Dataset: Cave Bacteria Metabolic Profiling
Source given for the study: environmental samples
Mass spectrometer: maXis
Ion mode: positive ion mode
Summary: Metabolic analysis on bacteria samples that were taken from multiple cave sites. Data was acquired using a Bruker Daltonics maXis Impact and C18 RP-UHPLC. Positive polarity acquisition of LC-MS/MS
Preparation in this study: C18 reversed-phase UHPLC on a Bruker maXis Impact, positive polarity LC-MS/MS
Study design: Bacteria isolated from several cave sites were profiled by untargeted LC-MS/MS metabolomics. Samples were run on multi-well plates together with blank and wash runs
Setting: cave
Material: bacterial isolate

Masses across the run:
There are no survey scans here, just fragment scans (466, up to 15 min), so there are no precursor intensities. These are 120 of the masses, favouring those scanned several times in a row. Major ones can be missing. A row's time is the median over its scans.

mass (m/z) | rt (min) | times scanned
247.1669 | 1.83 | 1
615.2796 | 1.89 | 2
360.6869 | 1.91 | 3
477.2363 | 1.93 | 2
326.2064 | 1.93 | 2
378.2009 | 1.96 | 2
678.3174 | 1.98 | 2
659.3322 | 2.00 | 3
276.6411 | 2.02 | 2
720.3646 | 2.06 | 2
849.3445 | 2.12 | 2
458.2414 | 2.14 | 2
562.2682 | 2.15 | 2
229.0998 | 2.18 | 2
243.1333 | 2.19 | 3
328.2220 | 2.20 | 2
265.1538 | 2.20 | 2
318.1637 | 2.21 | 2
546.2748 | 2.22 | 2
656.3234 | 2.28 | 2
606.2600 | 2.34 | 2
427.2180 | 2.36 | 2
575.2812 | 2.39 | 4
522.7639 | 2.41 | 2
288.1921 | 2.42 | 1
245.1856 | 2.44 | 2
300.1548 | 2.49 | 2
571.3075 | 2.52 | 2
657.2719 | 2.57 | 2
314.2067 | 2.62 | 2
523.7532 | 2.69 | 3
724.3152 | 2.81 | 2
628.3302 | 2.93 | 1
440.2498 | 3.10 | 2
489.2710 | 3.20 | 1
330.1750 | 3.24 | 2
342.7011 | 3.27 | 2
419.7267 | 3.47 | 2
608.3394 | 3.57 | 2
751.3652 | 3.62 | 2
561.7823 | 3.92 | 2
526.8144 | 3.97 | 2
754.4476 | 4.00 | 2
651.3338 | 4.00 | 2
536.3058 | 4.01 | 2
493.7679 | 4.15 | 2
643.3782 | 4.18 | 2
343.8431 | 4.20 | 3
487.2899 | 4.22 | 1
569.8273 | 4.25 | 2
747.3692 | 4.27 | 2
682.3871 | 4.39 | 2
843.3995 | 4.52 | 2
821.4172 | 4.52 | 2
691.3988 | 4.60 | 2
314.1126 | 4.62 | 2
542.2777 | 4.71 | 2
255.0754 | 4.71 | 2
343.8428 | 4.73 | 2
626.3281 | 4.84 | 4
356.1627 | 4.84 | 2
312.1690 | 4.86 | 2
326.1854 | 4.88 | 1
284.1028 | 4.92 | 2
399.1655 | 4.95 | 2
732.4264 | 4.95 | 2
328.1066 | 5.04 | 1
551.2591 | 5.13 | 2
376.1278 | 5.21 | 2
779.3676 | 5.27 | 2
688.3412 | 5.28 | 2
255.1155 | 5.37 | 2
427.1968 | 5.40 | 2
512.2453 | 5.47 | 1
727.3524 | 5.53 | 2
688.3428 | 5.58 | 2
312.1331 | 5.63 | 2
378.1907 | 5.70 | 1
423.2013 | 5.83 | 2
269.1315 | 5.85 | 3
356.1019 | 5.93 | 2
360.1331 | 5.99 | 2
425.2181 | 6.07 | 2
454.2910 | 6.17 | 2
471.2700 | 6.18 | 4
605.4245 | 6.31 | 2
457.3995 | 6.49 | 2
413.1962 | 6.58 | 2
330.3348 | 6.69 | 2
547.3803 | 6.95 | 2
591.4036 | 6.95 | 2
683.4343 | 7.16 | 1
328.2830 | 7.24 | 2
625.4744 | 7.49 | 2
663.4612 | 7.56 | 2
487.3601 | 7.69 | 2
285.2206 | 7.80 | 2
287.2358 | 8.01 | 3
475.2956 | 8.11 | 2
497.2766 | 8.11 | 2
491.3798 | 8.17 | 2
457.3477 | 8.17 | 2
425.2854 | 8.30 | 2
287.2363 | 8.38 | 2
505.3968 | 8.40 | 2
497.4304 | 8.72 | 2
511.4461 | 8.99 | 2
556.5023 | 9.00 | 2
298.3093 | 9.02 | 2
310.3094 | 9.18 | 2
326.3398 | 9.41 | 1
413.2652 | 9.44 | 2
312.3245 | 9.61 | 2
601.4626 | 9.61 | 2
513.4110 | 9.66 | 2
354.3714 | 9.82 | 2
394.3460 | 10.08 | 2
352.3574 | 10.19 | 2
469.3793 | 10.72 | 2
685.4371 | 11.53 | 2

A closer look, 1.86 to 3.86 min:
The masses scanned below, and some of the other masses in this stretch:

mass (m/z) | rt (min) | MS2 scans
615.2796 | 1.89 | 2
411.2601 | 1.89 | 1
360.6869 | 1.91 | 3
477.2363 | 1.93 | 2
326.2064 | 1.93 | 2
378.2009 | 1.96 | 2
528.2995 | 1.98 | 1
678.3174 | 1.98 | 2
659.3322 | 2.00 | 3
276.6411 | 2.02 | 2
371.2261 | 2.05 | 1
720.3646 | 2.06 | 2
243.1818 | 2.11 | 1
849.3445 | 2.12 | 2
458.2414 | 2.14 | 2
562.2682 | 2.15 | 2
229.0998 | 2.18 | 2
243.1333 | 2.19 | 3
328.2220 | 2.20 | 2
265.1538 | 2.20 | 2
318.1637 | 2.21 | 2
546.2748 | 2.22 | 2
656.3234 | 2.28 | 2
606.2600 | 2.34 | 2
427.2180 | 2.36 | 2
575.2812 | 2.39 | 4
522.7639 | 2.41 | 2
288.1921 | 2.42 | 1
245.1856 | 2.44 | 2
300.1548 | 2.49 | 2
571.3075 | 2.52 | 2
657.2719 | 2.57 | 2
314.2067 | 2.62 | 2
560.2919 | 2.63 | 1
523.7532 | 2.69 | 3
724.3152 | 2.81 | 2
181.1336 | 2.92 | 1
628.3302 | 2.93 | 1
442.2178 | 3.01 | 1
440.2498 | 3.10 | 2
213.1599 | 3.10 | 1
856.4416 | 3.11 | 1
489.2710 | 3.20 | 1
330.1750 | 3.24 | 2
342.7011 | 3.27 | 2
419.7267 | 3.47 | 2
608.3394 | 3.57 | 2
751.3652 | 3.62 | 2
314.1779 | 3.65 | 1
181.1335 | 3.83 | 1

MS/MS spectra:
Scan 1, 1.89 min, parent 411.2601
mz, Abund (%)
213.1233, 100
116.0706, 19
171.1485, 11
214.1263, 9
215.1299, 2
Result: [M+H]+ of C20H34N4O5; probably CC(C)C(N)C(=O)NC(C(=O)N1CCCC1C(=O)N1CCCC1C(=O)O)C(C)C or a near isomer. (p = 0.78). Class: Polypeptides.
Peaks: 213.1233 C10H17N2O3+ (loss of C10H18N2O2) | 171.1485 C9H19N2O+ | 116.0706 C5H10NO2+

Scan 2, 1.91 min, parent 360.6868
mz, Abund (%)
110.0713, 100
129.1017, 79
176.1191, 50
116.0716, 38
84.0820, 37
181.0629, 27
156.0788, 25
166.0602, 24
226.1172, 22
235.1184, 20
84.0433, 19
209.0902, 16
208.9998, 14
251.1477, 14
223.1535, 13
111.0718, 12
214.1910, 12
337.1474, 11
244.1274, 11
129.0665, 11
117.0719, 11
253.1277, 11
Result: Low-mass fragments fit 116.0716 C5H10NO2+, 84.0820 C5H10N+. Often a marker: 84.0820 (lysine or pipecolate immonium); isomers are possible.

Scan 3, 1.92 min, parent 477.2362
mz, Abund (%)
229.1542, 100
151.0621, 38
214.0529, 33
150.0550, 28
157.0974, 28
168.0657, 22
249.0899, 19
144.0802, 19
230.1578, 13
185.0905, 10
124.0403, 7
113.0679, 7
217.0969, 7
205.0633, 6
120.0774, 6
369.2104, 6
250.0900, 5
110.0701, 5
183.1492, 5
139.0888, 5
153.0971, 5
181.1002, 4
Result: C20H37N4O7S+; most likely C20H36N4O7S as [M+H]+. No structure assigned. (p = 0.88). Class: Polypeptides.
Peaks: 369.2104 C17H29N4O5+ (loss of C3H8O2S) | 229.1542 C11H21N2O3+ | 217.0969 C12H13N2O2+ | 214.0529 C9H12NO3S+ | 185.0905 C8H13N2O3+ | 183.1492 C10H19N2O+ | 168.0657 C8H10NO3+ | 157.0974 C7H13N2O2+ | 150.0550 C8H8NO2+ | 144.0802 C10H10N+ | 124.0403 C6H6NO2+ | 120.0774 C3H10N3O2+ | 110.0701 C5H8N3+
Structure candidates for C20H36N4O7S [M+H]+, most likely first: CCC(C)C(NC(=O)C1CCCN1C(=O)C(CCS(C)=O)NC(=O)C(N)C(C)O)C(=O)O (in silico), p=8% | CC(C)CC(NC(=O)C1CCCN1C(=O)C(CCS(C)=O)NC(=O)C(N)C(C)O)C(=O)O (in silico), p=3% | none of these, p=89%

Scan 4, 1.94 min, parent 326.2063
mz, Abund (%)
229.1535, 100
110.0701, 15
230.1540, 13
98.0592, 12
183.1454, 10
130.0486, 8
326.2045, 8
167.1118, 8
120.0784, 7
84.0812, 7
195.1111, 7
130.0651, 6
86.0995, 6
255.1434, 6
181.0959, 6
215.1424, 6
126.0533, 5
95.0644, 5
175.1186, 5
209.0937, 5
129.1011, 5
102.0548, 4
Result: Ion formula probably C16H28N3O4+. (p = 0.58).
Peaks: 326.2045 precursor | 229.1535 C11H21N2O3+ (loss of C5H7NO) | 215.1424 C15H19O+ | 209.0937 C10H13N2O3+ (loss of C6H15NO) | 195.1111 C10H15N2O2+ (loss of C6H13NO2) | 181.0959 C9H13N2O2+ (loss of C7H15NO2) | 130.0651 C9H8N+ | 130.0486 C5H8NO3+ (loss of C11H20N2O) | 129.1011 C6H13N2O+ (loss of C10H15NO3) | 126.0533 C6H8NO2+ | 110.0701 C5H8N3+ | 102.0548 C4H8NO2+ | 98.0592 C5H8NO+ | 84.0812 C5H10N+
Structure candidates for C16H27N3O4 [M+H]+, most likely first: Pro-Pro-Ile, CCC(C)C(NC(=O)C1CCCN1C(=O)C1CCCN1)C(=O)O, p=14% | none of these, p=86%

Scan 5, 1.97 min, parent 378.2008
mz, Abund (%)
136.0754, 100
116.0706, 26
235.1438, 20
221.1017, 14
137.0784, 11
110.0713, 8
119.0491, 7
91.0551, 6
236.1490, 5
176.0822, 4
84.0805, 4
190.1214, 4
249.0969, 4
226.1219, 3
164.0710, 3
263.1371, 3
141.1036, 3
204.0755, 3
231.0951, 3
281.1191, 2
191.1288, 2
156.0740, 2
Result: [M+H]+ of C19H27N3O5; probably Tyr-Val-Pro, CC(C)C(NC(=O)C(N)Cc1ccc(O)cc1)C(=O)N1CCCC1C(=O)O or a near isomer. (p = 0.76). Class: Carboxylic acids and derivatives.
Peaks: 235.1438 C13H19N2O2+ (loss of C6H9NO3) | 176.0822 C9H10N3O+ | 136.0754 C8H10NO+ | 119.0491 C8H7O+ | 116.0706 C5H10NO2+ | 110.0713 C5H8N3+ | 91.0551 C7H7+

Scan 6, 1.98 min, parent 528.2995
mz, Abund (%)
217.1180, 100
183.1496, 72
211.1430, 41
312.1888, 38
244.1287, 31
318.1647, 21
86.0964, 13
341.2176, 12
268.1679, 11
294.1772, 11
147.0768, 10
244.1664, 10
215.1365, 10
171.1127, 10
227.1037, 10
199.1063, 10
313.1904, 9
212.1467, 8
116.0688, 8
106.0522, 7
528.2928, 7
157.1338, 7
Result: C24H42N5O8+; most likely C24H41N5O8 as [M+H]+. No structure assigned. (p = 0.89). Class: Polypeptides.
Peaks: 294.1772 C10H24N5O5+ | 244.1664 C11H22N3O3+ | 244.1287 C10H18N3O4+ | 227.1037 C10H15N2O4+ | 217.1180 C9H17N2O4+ | 211.1430 C11H19N2O2+ | 183.1496 C10H19N2O+ | 171.1127 C8H15N2O2+ | 157.1338 C8H17N2O+ | 147.0768 C5H11N2O3+ | 86.0964 C5H12N+

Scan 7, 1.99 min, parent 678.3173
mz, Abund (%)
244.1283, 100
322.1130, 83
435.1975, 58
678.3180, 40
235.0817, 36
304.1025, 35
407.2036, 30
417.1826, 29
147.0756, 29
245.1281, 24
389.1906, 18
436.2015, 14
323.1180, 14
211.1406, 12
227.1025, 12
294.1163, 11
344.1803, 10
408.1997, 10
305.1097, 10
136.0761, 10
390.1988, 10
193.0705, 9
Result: Ion formula probably C29H44N9O10+. (p = 0.61).
Peaks: 678.3180 precursor | 136.0761 C8H10NO+

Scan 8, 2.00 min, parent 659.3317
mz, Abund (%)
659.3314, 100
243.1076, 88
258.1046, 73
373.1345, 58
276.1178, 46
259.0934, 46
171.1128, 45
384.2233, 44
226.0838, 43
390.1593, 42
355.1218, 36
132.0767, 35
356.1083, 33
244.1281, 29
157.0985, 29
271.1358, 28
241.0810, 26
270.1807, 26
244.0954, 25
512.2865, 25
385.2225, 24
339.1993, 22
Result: C27H47N8O11+; most likely C27H46N8O11 as [M+H]+. No structure assigned. (p = 0.85).
Peaks: 659.3314 precursor | 270.1807 C13H24N3O3+ | 171.1128 C8H15N2O2+ | 157.0985 C7H13N2O2+ | 132.0767 C4H10N3O2+
Structure candidates for C27H46N8O11 [M+H]+, most likely first: CCC(C)C(N)C(=O)NCC(=O)NC(C(=O)NC(CC(N)=O)C(=O)NC(CCC(N)=O)C(=O)NC(CCC(=O)O)C(=O)O)C(C)C (in silico), p=16% | none of these, p=84%

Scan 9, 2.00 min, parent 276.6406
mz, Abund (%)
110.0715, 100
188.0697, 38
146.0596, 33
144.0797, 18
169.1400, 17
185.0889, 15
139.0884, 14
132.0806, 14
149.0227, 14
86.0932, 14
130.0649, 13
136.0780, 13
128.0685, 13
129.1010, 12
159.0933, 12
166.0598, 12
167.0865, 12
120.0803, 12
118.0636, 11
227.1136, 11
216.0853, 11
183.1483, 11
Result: No annotation.

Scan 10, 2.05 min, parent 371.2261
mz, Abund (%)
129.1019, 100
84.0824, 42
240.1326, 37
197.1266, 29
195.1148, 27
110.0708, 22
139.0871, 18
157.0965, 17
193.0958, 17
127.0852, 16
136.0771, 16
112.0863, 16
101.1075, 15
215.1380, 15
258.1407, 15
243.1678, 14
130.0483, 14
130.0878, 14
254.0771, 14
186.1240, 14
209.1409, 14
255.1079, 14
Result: Low-mass fragments fit 101.1075 C5H13N2+, 84.0824 C5H10N+. Often a marker: 84.0824 (lysine or pipecolate immonium); isomers are possible.

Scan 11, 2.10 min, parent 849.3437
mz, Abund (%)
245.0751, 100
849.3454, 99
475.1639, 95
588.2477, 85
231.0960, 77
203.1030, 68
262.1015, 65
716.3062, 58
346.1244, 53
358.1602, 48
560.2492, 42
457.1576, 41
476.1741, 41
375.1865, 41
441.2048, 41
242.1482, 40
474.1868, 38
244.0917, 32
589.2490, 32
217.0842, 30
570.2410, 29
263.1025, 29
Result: Ion formula probably C33H53N8O18+. (p = 0.67)

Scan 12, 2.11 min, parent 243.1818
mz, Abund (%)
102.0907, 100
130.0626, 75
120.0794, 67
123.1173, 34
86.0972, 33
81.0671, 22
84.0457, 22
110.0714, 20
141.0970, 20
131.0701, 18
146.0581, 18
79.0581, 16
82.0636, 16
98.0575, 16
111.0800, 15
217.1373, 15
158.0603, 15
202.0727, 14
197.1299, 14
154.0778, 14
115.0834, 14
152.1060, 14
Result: Formula candidates: C11H23N4O2+ 0.20. Low-mass fragments fit 86.0972 C5H12N+, 84.0457 C4H6NO+. Often a marker: 86.0972 (leucine or isoleucine immonium), 84.0457 (glutamate or glutamine fragment); isomers are possible.

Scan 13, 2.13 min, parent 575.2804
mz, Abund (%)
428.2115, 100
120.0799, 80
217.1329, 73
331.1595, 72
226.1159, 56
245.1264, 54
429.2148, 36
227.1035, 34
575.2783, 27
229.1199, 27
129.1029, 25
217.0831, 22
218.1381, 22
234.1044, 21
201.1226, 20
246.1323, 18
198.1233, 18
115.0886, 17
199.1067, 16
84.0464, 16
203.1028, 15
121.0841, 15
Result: [M+H]+ of C27H38N6O8; probably NC(=O)CCC(NC(=O)C1CCCN1C(=O)C1CCCN1C(=O)C(N)Cc1ccccc1)C(=O)NC(CO)C(=O)O or a near isomer. (p = 0.73). Class: Polypeptides.
Peaks: 575.2783 precursor | 234.1044 C15H12N3+ | 226.1159 C5H16N5O5+ | 217.1329 C13H17N2O+ | 201.1226 C9H17N2O3+ | 199.1067 C9H15N2O3+ | 198.1233 C9H16N3O2+ | 129.1029 C6H13N2O+ | 120.0799 C8H10N+ | 84.0464 C4H6NO+

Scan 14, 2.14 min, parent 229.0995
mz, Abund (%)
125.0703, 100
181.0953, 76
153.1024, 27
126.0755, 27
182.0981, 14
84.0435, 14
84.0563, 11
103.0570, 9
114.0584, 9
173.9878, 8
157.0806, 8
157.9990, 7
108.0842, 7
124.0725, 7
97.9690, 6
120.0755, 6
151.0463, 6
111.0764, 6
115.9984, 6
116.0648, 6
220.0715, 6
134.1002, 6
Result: C10H17N2O2S+; most likely C10H16N2O2S as [M+H]+. No structure assigned. A better scan would help confirm this. (p = 0.92).
Peaks: 181.0953 C9H13N2O2+ (loss of CH4S) | 157.0806 C7H13N2S+ (loss of C3H4O2) | 153.1024 C8H13N2O+ (loss of C2H4OS) | 125.0703 C6H9N2O+ (loss of C4H8OS) | 103.0570 C5H11S+ (loss of C5H6N2O2) | 97.9690 C3NOS+ (loss of C7H17NO) | 84.0435 C4H6NO+ (loss of C6H11NOS)
Structure candidates for C10H16N2O2S [M+H]+, most likely first: cyclo(methionylpropyl), CSCCC1NC(=O)C2CCCN2C1=O, p=37% | none of these, p=63%

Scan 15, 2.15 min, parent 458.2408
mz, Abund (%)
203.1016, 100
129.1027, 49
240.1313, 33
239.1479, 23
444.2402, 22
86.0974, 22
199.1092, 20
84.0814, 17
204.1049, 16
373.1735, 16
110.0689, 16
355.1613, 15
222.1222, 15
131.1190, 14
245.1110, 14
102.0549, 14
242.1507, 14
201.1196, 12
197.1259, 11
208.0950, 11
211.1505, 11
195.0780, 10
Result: Low-mass fragments fit 102.0549 C4H8NO2+, 86.0974 C5H12N+, 84.0814 C5H10N+. Often a marker: 86.0974 (leucine or isoleucine immonium), 84.0814 (lysine or pipecolate immonium); isomers are possible.

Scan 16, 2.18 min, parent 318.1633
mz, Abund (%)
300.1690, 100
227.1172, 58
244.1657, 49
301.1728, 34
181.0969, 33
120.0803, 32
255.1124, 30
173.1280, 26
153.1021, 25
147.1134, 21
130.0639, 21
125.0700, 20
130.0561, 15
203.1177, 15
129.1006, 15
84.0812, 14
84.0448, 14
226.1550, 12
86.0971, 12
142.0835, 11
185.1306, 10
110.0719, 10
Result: Ion formula probably C13H24N3O6+. A better scan would help confirm this. (p = 0.68).
Peaks: 244.1657 C11H22N3O3+ (loss of C2H2O3) | 226.1550 C11H20N3O2+ (loss of C2H4O4) | 203.1177 C12H15N2O+ | 185.1306 C9H17N2O2+ (loss of C4H7NO4) | 181.0969 C9H13N2O2+ (loss of C4H11NO4) | 173.1280 C8H17N2O2+ (loss of C5H7NO4) | 153.1021 C8H13N2O+ (loss of C5H11NO5) | 147.1134 C6H15N2O2+ (loss of C7H9NO4) | 130.0639 C9H8N+ | 129.1006 C6H13N2O+ (loss of C7H11NO5) | 125.0700 C6H9N2O+ (loss of C7H15NO5) | 120.0803 C8H10N+ (loss of C5H14N2O6) | 110.0719 C5H8N3+ | 86.0971 C5H12N+ | 84.0812 C5H10N+ | 84.0448 C4H6NO+

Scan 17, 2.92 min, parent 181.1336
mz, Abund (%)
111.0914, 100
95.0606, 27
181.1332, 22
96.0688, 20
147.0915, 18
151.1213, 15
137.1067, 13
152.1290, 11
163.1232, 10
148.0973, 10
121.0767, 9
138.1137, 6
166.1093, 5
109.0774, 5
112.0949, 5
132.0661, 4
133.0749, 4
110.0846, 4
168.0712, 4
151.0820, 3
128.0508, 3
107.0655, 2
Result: C10H17N2O+; most likely C10H16N2O as [M+H]+. No structure assigned. (p = 0.90).
Peaks: 181.1332 precursor | 163.1232 C10H15N2+ (loss of H2O) | 151.1213 C9H15N2+ (loss of CH2O) | 147.0915 C9H11N2+ | 137.1067 C8H13N2+ (loss of C2H4O) | 121.0767 C7H9N2+ (loss of C3H8O) | 111.0914 C6H11N2+ (loss of C4H6O) | 109.0774 C6H9N2+ (loss of C4H8O) | 95.0606 C5H7N2+ (loss of C5H10O)

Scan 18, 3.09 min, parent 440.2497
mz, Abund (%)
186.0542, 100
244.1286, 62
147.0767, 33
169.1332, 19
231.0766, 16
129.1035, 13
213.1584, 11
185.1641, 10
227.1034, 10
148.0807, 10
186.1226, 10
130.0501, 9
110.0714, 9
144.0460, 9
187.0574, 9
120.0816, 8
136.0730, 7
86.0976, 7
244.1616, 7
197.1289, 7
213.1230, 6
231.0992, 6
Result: Ion formula probably C20H34N5O6+. A better scan would help confirm this. (p = 0.72).
Peaks: 244.1286 C10H18N3O4+ (loss of C10H16N2O2) | 231.0766 C12H11N2O3+ | 227.1034 C10H15N2O4+ | 213.1230 C10H17N2O3+ | 197.1289 C10H17N2O2+ | 186.1226 C8H16N3O2+ | 186.0542 C11H8NO2+ | 185.1641 C10H21N2O+ | 169.1332 C9H17N2O+ | 147.0767 C5H11N2O3+ | 144.0460 C9H6NO+ | 130.0501 C5H8NO3+ | 129.1035 C6H13N2O+ | 120.0816 C8H10N+ | 110.0714 C5H8N3+ | 86.0976 C5H12N+

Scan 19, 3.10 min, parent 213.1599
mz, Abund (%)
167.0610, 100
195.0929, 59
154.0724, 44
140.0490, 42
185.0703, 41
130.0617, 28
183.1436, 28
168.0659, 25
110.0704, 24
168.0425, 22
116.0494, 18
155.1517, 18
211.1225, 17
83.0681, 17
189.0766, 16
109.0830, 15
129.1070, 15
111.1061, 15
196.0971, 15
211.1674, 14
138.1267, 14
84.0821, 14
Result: Ion formula C11H21N2O2+; adduct and structure open. A better scan would help confirm this. Much of the strong signal is not assigned to this ion.

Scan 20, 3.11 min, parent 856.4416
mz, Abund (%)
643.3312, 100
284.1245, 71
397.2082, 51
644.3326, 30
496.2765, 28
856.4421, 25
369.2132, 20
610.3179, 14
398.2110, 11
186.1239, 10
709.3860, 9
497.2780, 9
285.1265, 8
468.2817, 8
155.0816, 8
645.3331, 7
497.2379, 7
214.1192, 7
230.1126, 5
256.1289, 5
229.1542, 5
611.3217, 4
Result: C37H62N9O14+; most likely C37H61N9O14 as [M+H]+. No structure assigned. (p = 0.85). Class: Carboxylic acids and derivatives.
Peaks: 856.4421 precursor | 214.1192 C9H16N3O3+ | 186.1239 C8H16N3O2+ | 155.0816 C7H11N2O2+
Structure candidates for C37H61N9O14 [M+H]+, most likely first: CCC(C)C(NC(=O)C(CCC(=O)O)NC(=O)CNC(=O)C1CCCN1C(=O)C(NC(=O)C(N)CC(N)=O)C(C)C)C(=O)NC(C(=O)NC(CCC(=O)O)C(=O)O)C(C)C (in silico), p=7% | CC(C)CC(NC(=O)C(CCC(=O)O)NC(=O)CNC(=O)C1CCCN1C(=O)C(NC(=O)C(N)CC(N)=O)C(C)C)C(=O)NC(C(=O)NC(CCC(=O)O)C(=O)O)C(C)C (in silico), p=4% | none of these, p=89%

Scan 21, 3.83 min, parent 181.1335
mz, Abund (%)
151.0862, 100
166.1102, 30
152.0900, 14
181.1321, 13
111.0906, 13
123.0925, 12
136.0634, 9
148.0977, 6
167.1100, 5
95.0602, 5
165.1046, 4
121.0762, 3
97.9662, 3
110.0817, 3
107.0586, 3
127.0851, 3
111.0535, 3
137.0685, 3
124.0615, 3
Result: C10H17N2O+; most likely C10H16N2O as [M+H]+. No structure assigned. (p = 0.91).
Peaks: 181.1321 precursor | 151.0862 C8H11N2O+ (loss of C2H6) | 123.0925 C7H11N2+ (loss of C3H6O) | 111.0906 C6H11N2+ (loss of C4H6O) | 95.0602 C5H7N2+ (loss of C5H10O)

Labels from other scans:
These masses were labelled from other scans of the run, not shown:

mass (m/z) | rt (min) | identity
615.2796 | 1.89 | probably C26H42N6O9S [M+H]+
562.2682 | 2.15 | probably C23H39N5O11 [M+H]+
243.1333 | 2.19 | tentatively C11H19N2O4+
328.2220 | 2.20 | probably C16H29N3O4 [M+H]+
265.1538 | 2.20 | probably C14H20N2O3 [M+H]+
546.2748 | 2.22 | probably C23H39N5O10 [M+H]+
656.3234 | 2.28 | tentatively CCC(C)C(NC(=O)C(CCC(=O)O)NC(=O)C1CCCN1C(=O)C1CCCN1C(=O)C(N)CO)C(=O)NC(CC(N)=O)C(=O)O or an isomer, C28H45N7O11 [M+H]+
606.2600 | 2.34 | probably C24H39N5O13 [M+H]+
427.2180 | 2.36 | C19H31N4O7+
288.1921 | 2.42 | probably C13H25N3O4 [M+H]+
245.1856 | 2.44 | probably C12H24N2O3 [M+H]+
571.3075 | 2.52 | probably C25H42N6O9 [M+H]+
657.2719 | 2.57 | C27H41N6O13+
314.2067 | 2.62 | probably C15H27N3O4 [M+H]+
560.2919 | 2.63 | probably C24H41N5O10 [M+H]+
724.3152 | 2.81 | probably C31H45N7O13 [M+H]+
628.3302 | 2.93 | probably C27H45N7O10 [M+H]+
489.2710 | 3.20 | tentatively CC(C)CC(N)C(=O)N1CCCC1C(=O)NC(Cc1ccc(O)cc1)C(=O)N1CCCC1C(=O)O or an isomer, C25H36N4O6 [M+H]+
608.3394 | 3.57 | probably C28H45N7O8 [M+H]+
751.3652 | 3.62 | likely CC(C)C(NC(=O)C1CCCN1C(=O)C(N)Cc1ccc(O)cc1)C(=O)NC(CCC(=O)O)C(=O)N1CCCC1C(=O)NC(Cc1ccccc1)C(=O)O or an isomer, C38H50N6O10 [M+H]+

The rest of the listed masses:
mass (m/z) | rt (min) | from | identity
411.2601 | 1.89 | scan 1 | likely CC(C)C(N)C(=O)NC(C(=O)N1CCCC1C(=O)N1CCCC1C(=O)O)C(C)C or an isomer, C20H34N4O5 [M+H]+
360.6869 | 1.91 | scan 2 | unknown
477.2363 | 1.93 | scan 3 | probably C20H36N4O7S [M+H]+
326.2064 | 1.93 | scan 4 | tentatively C16H28N3O4+
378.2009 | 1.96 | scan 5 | likely Tyr-Val-Pro or an isomer, C19H27N3O5 [M+H]+
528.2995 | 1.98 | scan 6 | probably C24H41N5O8 [M+H]+
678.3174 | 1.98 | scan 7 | tentatively C29H44N9O10+
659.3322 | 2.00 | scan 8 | probably C27H46N8O11 [M+H]+
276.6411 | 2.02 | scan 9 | unknown
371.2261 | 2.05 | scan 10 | unknown
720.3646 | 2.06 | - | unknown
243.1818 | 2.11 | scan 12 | unknown
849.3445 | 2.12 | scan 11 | tentatively C33H53N8O18+
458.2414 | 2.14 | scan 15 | unknown
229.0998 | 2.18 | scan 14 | probably C10H16N2O2S [M+H]+
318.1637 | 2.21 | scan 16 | tentatively C13H24N3O6+
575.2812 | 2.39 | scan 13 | likely NC(=O)CCC(NC(=O)C1CCCN1C(=O)C1CCCN1C(=O)C(N)Cc1ccccc1)C(=O)NC(CO)C(=O)O or an isomer, C27H38N6O8 [M+H]+
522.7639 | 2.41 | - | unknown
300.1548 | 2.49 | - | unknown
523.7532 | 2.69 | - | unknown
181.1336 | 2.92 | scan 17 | probably C10H16N2O [M+H]+
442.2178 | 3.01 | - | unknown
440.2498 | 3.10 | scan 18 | tentatively C20H34N5O6+
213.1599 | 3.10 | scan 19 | probably C11H21N2O2+ (the spectrum may be mixed)
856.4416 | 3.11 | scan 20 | probably C37H61N9O14 [M+H]+
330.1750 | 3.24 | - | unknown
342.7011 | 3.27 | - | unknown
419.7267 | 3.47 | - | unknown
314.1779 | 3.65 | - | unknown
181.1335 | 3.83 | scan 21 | probably C10H16N2O [M+H]+